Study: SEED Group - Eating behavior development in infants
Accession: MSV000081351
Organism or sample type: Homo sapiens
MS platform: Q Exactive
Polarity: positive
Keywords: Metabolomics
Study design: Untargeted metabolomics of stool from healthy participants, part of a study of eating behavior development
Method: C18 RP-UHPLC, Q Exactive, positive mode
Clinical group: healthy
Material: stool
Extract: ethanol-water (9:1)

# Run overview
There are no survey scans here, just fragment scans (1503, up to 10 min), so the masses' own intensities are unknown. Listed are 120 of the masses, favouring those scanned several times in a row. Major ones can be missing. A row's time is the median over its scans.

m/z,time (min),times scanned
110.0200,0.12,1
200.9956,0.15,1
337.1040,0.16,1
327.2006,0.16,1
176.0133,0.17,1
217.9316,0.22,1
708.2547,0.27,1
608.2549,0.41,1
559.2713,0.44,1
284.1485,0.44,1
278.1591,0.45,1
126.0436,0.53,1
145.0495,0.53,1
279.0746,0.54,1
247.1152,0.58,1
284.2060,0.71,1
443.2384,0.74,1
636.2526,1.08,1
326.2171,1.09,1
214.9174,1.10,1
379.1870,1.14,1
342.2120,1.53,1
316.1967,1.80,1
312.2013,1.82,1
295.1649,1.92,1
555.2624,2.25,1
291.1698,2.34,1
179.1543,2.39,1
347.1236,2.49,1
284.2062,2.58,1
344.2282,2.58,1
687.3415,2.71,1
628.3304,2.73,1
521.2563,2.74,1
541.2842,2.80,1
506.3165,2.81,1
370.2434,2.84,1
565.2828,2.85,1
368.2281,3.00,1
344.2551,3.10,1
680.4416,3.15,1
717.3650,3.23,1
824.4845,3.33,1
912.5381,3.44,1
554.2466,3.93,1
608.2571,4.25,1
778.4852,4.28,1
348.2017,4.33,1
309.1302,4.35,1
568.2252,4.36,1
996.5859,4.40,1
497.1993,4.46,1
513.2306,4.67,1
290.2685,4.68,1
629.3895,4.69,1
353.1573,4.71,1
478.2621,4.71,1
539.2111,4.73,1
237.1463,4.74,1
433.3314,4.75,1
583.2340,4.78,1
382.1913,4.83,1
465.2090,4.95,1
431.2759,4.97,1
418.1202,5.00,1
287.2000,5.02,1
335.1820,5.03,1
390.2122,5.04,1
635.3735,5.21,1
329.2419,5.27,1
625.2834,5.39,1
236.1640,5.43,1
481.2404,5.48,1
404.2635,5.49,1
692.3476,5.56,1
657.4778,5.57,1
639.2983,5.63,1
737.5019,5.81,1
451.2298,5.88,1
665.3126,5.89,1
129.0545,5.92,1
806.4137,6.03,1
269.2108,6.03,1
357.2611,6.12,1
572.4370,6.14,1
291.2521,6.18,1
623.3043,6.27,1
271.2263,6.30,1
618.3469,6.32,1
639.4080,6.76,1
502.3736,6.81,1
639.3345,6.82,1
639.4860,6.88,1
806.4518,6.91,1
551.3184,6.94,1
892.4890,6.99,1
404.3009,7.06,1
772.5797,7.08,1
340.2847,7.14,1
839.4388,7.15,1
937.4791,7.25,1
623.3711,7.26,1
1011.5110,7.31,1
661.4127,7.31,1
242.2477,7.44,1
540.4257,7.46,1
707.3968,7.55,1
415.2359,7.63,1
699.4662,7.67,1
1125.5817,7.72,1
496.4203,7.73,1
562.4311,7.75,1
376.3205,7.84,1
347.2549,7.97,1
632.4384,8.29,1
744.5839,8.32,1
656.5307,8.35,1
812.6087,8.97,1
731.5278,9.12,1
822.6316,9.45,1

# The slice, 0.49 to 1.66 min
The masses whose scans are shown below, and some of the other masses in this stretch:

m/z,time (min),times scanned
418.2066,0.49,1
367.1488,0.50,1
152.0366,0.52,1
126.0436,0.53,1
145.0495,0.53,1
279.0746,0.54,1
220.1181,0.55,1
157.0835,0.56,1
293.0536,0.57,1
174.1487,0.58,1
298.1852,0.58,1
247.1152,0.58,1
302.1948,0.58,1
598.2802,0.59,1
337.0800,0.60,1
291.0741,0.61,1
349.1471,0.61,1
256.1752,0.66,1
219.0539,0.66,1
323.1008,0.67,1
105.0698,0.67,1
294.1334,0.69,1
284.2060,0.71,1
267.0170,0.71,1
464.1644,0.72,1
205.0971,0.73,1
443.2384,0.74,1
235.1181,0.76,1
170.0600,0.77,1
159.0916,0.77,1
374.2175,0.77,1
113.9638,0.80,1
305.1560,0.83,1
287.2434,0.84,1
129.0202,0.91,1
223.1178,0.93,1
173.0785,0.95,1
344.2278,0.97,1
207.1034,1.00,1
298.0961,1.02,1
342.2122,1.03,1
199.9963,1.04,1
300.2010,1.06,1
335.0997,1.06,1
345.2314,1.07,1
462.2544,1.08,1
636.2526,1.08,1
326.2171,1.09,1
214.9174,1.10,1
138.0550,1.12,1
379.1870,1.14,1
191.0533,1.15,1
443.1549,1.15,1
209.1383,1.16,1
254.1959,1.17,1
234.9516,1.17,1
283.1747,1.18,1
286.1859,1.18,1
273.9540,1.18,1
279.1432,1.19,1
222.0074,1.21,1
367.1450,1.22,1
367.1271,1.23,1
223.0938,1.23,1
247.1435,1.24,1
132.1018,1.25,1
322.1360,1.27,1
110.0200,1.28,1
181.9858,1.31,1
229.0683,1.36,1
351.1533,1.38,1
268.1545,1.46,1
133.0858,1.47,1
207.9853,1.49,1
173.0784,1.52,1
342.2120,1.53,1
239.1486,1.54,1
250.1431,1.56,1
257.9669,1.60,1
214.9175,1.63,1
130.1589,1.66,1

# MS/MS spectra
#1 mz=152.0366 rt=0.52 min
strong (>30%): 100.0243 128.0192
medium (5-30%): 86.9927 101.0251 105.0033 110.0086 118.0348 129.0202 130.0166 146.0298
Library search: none. Formula: undetermined.

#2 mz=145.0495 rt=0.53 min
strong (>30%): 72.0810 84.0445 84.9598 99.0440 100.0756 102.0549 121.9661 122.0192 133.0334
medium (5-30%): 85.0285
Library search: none. Formula: undetermined. Neutral losses: CH2O2 to 99.0440, C2H4O2 to 85.0285. By mass alone: 85.0285 C4H5O2+, 84.0445 C4H6NO+.

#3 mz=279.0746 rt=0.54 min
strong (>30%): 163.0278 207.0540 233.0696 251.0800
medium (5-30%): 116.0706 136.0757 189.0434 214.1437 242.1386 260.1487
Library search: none. Candidate ion formulas, none certain: C10H16ClN2O5+, score 0.09. Neutral losses: CO to 251.0800, CH2O2 to 233.0696. By mass alone: 116.0706 C5H10NO2+.

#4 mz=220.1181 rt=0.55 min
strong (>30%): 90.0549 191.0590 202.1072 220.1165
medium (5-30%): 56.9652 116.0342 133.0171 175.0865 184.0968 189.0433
Tentatively pantothenic acid, CC(C)(CO)C(O)C(=O)NCCC(=O)O (C9H17NO5, [M+H]+). (p = 0.56).
Fragment ions:
  90.0549 C3H8NO2+ (C6H10O3 lost)
  116.0342 C4H6NO3+ (C5H12O2 lost)
  184.0968 C9H14NO3+ (2 H2O lost)
  202.1072 C9H16NO4+ (H2O lost)
  220.1165 C9H18NO5+ precursor
Chance of each structure for C9H17NO5 [M+H]+:
  pantothenic acid, CC(C)(CO)C(O)C(=O)NCCC(=O)O: 56%
  something else: 44%

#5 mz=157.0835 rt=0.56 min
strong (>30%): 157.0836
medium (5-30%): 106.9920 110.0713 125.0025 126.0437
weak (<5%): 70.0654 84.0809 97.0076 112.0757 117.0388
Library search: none. Formula: undetermined. By mass alone: 84.0809 C5H10N+.

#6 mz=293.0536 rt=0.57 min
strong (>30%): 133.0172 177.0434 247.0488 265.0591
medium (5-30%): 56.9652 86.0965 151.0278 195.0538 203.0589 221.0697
Reads as calcium adduct ion (CaC9H17O8+). (p = 0.74)

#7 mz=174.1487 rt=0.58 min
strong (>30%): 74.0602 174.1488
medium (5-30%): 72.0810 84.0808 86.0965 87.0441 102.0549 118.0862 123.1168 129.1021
C9H20NO2+; most likely C9H19NO2 as [M+H]+. No structure assigned. (p = 0.84).
Fragment ions:
  72.0810 C4H10N+ (C5H10O2 lost)
  74.0602 C3H8NO+ (C6H12O lost)
  84.0808 C5H10N+ (C4H10O2 lost)
  86.0965 C5H12N+ (C4H8O2 lost)
  87.0441 C4H7O2+ (C5H13N lost)
  102.0549 C4H8NO2+ (C5H12 lost)
  118.0862 C5H12NO2+ (C4H8 lost)
  174.1488 C9H20NO2+ precursor

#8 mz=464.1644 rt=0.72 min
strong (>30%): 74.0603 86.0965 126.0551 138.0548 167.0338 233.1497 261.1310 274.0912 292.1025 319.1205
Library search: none. Candidate ion formulas, none certain: C25H26N3O4S+, score 0.09. By mass alone: 126.0551 C6H8NO2+, 86.0965 C5H12N+, 74.0603 C3H8NO+.

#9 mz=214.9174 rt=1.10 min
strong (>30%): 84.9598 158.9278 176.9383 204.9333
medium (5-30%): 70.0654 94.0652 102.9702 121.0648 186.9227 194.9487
Likely inorganic or metal-containing ion. (p = 0.80)

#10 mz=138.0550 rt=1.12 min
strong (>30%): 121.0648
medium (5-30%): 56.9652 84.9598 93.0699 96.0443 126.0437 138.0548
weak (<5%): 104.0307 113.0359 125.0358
The ion is C7H8NO2+. This scan alone may not settle the call. Much of the strong signal is not assigned to this ion.

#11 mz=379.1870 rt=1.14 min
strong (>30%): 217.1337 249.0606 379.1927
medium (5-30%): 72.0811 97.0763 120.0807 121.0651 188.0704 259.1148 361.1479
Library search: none. Formula: undetermined. Neutral losses: C6H10O5 to 217.1337. By mass alone: 121.0651 C8H9O+, 120.0807 C8H10N+, 97.0763 C5H9N2+, 72.0811 C4H10N+.

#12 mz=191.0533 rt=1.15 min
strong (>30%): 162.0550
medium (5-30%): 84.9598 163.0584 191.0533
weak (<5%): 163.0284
Tentatively Kynurenic acid, O=C(O)c1cc(=O)c2ccccc2[nH]1 (C10H7NO3, [M+H]+). What was isolated is the M+1 isotope of that ion. (p = 0.64)

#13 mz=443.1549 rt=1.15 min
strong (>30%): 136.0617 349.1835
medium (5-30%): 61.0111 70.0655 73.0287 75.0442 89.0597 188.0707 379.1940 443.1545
Best ion formula, uncertain: C19H24N4NaO7+. This ion alone may not settle the call.

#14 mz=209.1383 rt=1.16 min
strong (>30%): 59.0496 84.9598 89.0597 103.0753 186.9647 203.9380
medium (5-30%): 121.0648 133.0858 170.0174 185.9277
[M+H]+ of C9H20O5, probably COCCOCCOCCOCCO. (p = 0.74). Likely class: Organooxygen compounds.
Fragment ions:
  59.0496 C3H7O+ (C6H14O4 lost)
  89.0597 C4H9O2+ (C5H12O3 lost)
  103.0753 C5H11O2+ (C4H10O3 lost)
  121.0648 C8H9O+
Chance of each structure for C9H20O5 [M+H]+:
  COCCOCCOCCOCCO: 74%
  something else: 26%

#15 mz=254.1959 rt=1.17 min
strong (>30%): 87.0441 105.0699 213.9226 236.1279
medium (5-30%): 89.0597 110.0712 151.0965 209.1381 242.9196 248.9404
Best ion formula, uncertain: C11H28NO5+. This scan alone may not settle the call. Much of the strong signal is not assigned to this ion.

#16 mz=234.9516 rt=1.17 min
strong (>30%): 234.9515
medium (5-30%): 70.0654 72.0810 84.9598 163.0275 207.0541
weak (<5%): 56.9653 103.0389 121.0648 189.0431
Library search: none. Formula: undetermined.

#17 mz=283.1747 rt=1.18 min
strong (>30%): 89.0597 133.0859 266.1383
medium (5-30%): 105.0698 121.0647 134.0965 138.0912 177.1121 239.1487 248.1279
[M+H]+ of C12H26O7, probably Hexaethylene glycol, OCCOCCOCCOCCOCCOCCO. (p = 0.79). Likely class: Organooxygen compounds.
Fragment ions:
  89.0597 C4H9O2+ (C8H18O5 lost)
  105.0698 C8H9+
  121.0647 C8H9O+
  177.1121 C8H17O4+ (C4H10O3 lost)
  239.1487 C10H23O6+ (C2H4O lost)
Chance of each structure for C12H26O7 [M+H]+:
  Hexaethylene glycol, OCCOCCOCCOCCOCCOCCO: 79%
  something else: 21%

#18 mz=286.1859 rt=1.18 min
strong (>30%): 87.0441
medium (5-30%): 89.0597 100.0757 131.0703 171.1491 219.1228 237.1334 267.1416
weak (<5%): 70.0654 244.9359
C11H28NO7+; most likely C11H24O7 as [M+NH4]+. No structure assigned. (p = 0.87).
Fragment ions:
  87.0441 C4H7O2+
  89.0597 C4H9O2+
  131.0703 C6H11O3+
  219.1228 C10H19O5+
  237.1334 C10H21O6+
Chance of each structure for C11H24O7 [M+NH4]+:
  COC(O)COCCOCCOCCOCCO: 11%
  something else: 89%

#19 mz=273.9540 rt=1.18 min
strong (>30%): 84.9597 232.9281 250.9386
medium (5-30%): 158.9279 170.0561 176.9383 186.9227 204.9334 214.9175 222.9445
Likely inorganic or metal-containing ion. (p = 0.80)

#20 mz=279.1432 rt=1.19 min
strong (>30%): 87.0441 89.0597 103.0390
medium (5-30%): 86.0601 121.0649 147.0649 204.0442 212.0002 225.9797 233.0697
Best ion formula, uncertain: C12H23O7+. (p = 0.81).
Fragment ions:
  87.0441 C4H7O2+ (C8H16O5 lost)
  89.0597 C4H9O2+ (C8H14O5 lost)
  103.0390 C4H7O3+ (C8H16O4 lost)
  121.0649 C8H9O+
  147.0649 C6H11O4+ (C6H12O3 lost)
Chance of each structure for C12H22O7 [M+H]+:
  1,4,7,10,13,16-hexaoxacyclooctadecan-2-one, O=C1COCCOCCOCCOCCOCCO1: 36%
  C1=COCCOCCOOCCOCCOCCO1 (in silico): 3%
  something else: 61%

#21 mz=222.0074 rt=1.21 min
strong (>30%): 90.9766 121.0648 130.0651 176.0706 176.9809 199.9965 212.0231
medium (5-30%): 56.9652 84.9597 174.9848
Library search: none. Formula: undetermined.

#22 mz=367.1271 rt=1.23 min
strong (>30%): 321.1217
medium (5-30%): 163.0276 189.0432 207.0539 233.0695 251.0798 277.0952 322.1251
Best ion formula, uncertain: C18H20N2NaO5+. This ion alone may not settle the call. (p = 0.67).
Fragment ions:
  189.0432 C11H6N2Na+ (C7H14O5 lost)
  207.0539 C11H8N2NaO+ (C7H12O4 lost)
  251.0798 C13H12N2NaO2+ (C5H8O3 lost)
  277.0952 C15H14N2NaO2+ (C3H6O3 lost)
  321.1217 C17H18N2NaO3+ (CH2O2 lost)

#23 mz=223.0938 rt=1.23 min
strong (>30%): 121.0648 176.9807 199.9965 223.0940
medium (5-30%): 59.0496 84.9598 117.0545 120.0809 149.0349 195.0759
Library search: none. Formula: undetermined. By mass alone: 120.0809 C8H10N+, 117.0545 C5H9O3+, 59.0496 C3H7O+.

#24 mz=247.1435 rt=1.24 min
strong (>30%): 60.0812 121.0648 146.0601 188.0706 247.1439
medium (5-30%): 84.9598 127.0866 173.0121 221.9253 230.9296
Tentatively Hypaphorine, C[N+](C)(C)C(Cc1c[nH]c2ccccc12)C(=O)O (C14H19N2O2, [M]+). (p = 0.56).
Fragment ions:
  60.0812 C3H10N+ (C11H9NO2 lost)
  121.0648 C8H9O+ (C6H10N2O lost)
  127.0866 C6H11N2O+ (C8H8O lost)
  146.0601 C9H8NO+ (C5H11NO lost)
  188.0706 C11H10NO2+ (C3H9N lost)
  247.1439 C14H19N2O2+ precursor
Chance of each structure for C14H19N2O2 [M]+:
  Hypaphorine, C[N+](C)(C)C(Cc1c[nH]c2ccccc12)C(=O)O: 56%
  something else: 44%

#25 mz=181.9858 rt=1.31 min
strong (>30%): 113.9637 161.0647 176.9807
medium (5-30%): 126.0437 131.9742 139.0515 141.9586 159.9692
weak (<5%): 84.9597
Likely inorganic or metal-containing ion. (p = 0.80)

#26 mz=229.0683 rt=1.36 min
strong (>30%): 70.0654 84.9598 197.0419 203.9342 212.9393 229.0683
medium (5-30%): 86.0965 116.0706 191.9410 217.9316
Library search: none. Formula: undetermined. Neutral losses: CH4O to 197.0419. By mass alone: 70.0654 C4H8N+.

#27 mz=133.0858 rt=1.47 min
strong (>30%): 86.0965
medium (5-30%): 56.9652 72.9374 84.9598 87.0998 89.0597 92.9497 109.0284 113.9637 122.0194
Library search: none. Formula: undetermined. By mass alone: 89.0597 C4H9O2+.

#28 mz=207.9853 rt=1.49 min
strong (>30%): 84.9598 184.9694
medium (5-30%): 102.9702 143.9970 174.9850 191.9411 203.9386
Likely inorganic or metal-containing ion. (p = 0.80)

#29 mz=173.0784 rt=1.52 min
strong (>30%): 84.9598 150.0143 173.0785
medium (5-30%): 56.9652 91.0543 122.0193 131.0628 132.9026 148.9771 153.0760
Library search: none. Formula: undetermined.

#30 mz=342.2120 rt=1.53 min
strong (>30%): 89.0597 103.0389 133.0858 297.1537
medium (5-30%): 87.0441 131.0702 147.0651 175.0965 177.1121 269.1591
Tentatively CCOC(=O)COCCOCCOCCOCCOCCO or a related isomer (C14H28O8, [M+NH4]+). (p = 0.51).
Fragment ions:
  87.0441 C4H7O2+
  89.0597 C4H9O2+
  103.0389 C4H7O3+
  131.0702 C6H11O3+
  147.0651 C6H11O4+
  175.0965 C8H15O4+
  177.1121 C8H17O4+ (C6H15NO4 lost)
  269.1591 C11H25O7+ (C3H7NO lost)
  297.1537 C12H25O8+ (C2H7N lost)
Chance of each structure for C14H28O8 [M+NH4]+:
  CCOC(=O)COCCOCCOCCOCCOCCO: 42%
  something else: 58%

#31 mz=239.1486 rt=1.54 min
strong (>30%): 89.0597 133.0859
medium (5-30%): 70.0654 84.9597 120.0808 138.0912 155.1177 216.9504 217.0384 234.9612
[M+H]+ of C10H22O6, probably pentaethylene glycol, OCCOCCOCCOCCOCCO. (p = 0.84).
Fragment ions:
  89.0597 C4H9O2+ (C6H14O4 lost)
Chance of each structure for C10H22O6 [M+H]+:
  pentaethylene glycol, OCCOCCOCCOCCOCCO: 84%
  something else: 16%

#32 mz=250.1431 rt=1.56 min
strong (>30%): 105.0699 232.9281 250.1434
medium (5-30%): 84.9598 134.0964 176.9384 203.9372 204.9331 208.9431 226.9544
Best ion formula, uncertain: C14H20NO3+. (p = 0.63).
Fragment ions:
  105.0699 C8H9+ (C6H11NO3 lost)
  134.0964 C9H12N+ (C5H8O3 lost)
  250.1434 C14H20NO3+ precursor

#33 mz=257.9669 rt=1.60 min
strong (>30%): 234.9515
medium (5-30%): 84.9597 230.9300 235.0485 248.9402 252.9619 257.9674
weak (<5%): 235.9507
Likely inorganic or metal-containing ion. (p = 0.80)

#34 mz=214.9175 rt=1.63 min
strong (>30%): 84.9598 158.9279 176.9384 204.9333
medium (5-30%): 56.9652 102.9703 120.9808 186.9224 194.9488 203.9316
Likely inorganic or metal-containing ion. (p = 0.80)

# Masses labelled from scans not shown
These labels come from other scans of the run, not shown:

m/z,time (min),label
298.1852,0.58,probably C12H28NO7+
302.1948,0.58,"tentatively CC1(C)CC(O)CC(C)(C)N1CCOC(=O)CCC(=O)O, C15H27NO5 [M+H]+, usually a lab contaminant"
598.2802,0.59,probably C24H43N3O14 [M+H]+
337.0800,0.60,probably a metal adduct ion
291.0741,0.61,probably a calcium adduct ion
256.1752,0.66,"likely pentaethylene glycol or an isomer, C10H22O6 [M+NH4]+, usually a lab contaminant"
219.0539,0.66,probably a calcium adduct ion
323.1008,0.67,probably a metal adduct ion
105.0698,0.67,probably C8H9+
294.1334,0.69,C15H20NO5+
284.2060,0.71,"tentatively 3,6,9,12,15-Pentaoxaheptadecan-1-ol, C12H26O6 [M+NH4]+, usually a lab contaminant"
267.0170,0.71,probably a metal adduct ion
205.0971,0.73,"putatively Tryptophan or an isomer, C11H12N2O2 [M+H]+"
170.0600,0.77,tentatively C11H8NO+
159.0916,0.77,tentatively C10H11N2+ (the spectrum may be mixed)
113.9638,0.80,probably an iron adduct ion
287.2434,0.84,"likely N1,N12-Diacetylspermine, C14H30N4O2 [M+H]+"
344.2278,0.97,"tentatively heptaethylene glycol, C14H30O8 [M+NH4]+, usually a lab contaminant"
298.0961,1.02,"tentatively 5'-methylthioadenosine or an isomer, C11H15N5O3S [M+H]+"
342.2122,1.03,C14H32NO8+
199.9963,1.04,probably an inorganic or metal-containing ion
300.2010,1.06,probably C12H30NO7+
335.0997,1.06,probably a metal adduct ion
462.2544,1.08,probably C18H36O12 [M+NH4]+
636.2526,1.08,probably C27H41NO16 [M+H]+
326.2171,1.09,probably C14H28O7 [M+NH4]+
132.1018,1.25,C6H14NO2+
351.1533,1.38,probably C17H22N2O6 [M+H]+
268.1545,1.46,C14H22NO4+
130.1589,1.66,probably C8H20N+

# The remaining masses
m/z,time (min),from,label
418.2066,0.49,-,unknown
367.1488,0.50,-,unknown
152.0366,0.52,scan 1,unknown
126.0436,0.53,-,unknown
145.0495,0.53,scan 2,unknown
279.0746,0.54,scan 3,unknown
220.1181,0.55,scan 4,"tentatively pantothenic acid, C9H17NO5 [M+H]+"
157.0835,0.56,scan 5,unknown
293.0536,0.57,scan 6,probably a calcium adduct ion
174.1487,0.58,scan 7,probably C9H19NO2 [M+H]+
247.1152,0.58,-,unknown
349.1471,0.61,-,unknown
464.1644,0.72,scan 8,unknown
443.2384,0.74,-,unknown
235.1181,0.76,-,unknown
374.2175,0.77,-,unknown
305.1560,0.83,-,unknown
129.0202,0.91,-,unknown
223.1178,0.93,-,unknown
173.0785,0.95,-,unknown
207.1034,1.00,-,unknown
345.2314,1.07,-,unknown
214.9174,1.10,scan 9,probably an inorganic or metal-containing ion
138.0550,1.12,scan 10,probably C7H8NO2+ (the spectrum may be mixed)
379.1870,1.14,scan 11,unknown
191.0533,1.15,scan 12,perhaps an isotope peak of C10H8NO3+
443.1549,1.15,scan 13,tentatively C19H24N4NaO7+
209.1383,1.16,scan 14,"likely COCCOCCOCCOCCO, C9H20O5 [M+H]+, usually a lab contaminant"
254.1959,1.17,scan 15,tentatively C11H28NO5+ (the spectrum may be mixed)
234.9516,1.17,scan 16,unknown
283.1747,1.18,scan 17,"likely Hexaethylene glycol, C12H26O7 [M+H]+, usually a lab contaminant"
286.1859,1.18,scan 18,probably C11H24O7 [M+NH4]+
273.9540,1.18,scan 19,probably an inorganic or metal-containing ion
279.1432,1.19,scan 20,tentatively C12H23O7+
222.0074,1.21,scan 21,unknown
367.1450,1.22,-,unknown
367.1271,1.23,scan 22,tentatively C18H20N2NaO5+
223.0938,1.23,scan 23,unknown
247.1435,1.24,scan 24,"tentatively Hypaphorine, C14H19N2O2 [M]+"
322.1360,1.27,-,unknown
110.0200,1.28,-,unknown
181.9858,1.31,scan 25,probably an inorganic or metal-containing ion
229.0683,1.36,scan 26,unknown
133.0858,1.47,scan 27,unknown
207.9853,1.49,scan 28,probably an inorganic or metal-containing ion
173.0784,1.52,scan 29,unknown
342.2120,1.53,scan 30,"tentatively CCOC(=O)COCCOCCOCCOCCOCCO or an isomer, C14H28O8 [M+NH4]+, usually a lab contaminant"
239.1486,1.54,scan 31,"likely pentaethylene glycol, C10H22O6 [M+H]+, usually a lab contaminant"
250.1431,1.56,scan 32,tentatively C14H20NO3+
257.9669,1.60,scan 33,probably an inorganic or metal-containing ion
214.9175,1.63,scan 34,probably an inorganic or metal-containing ion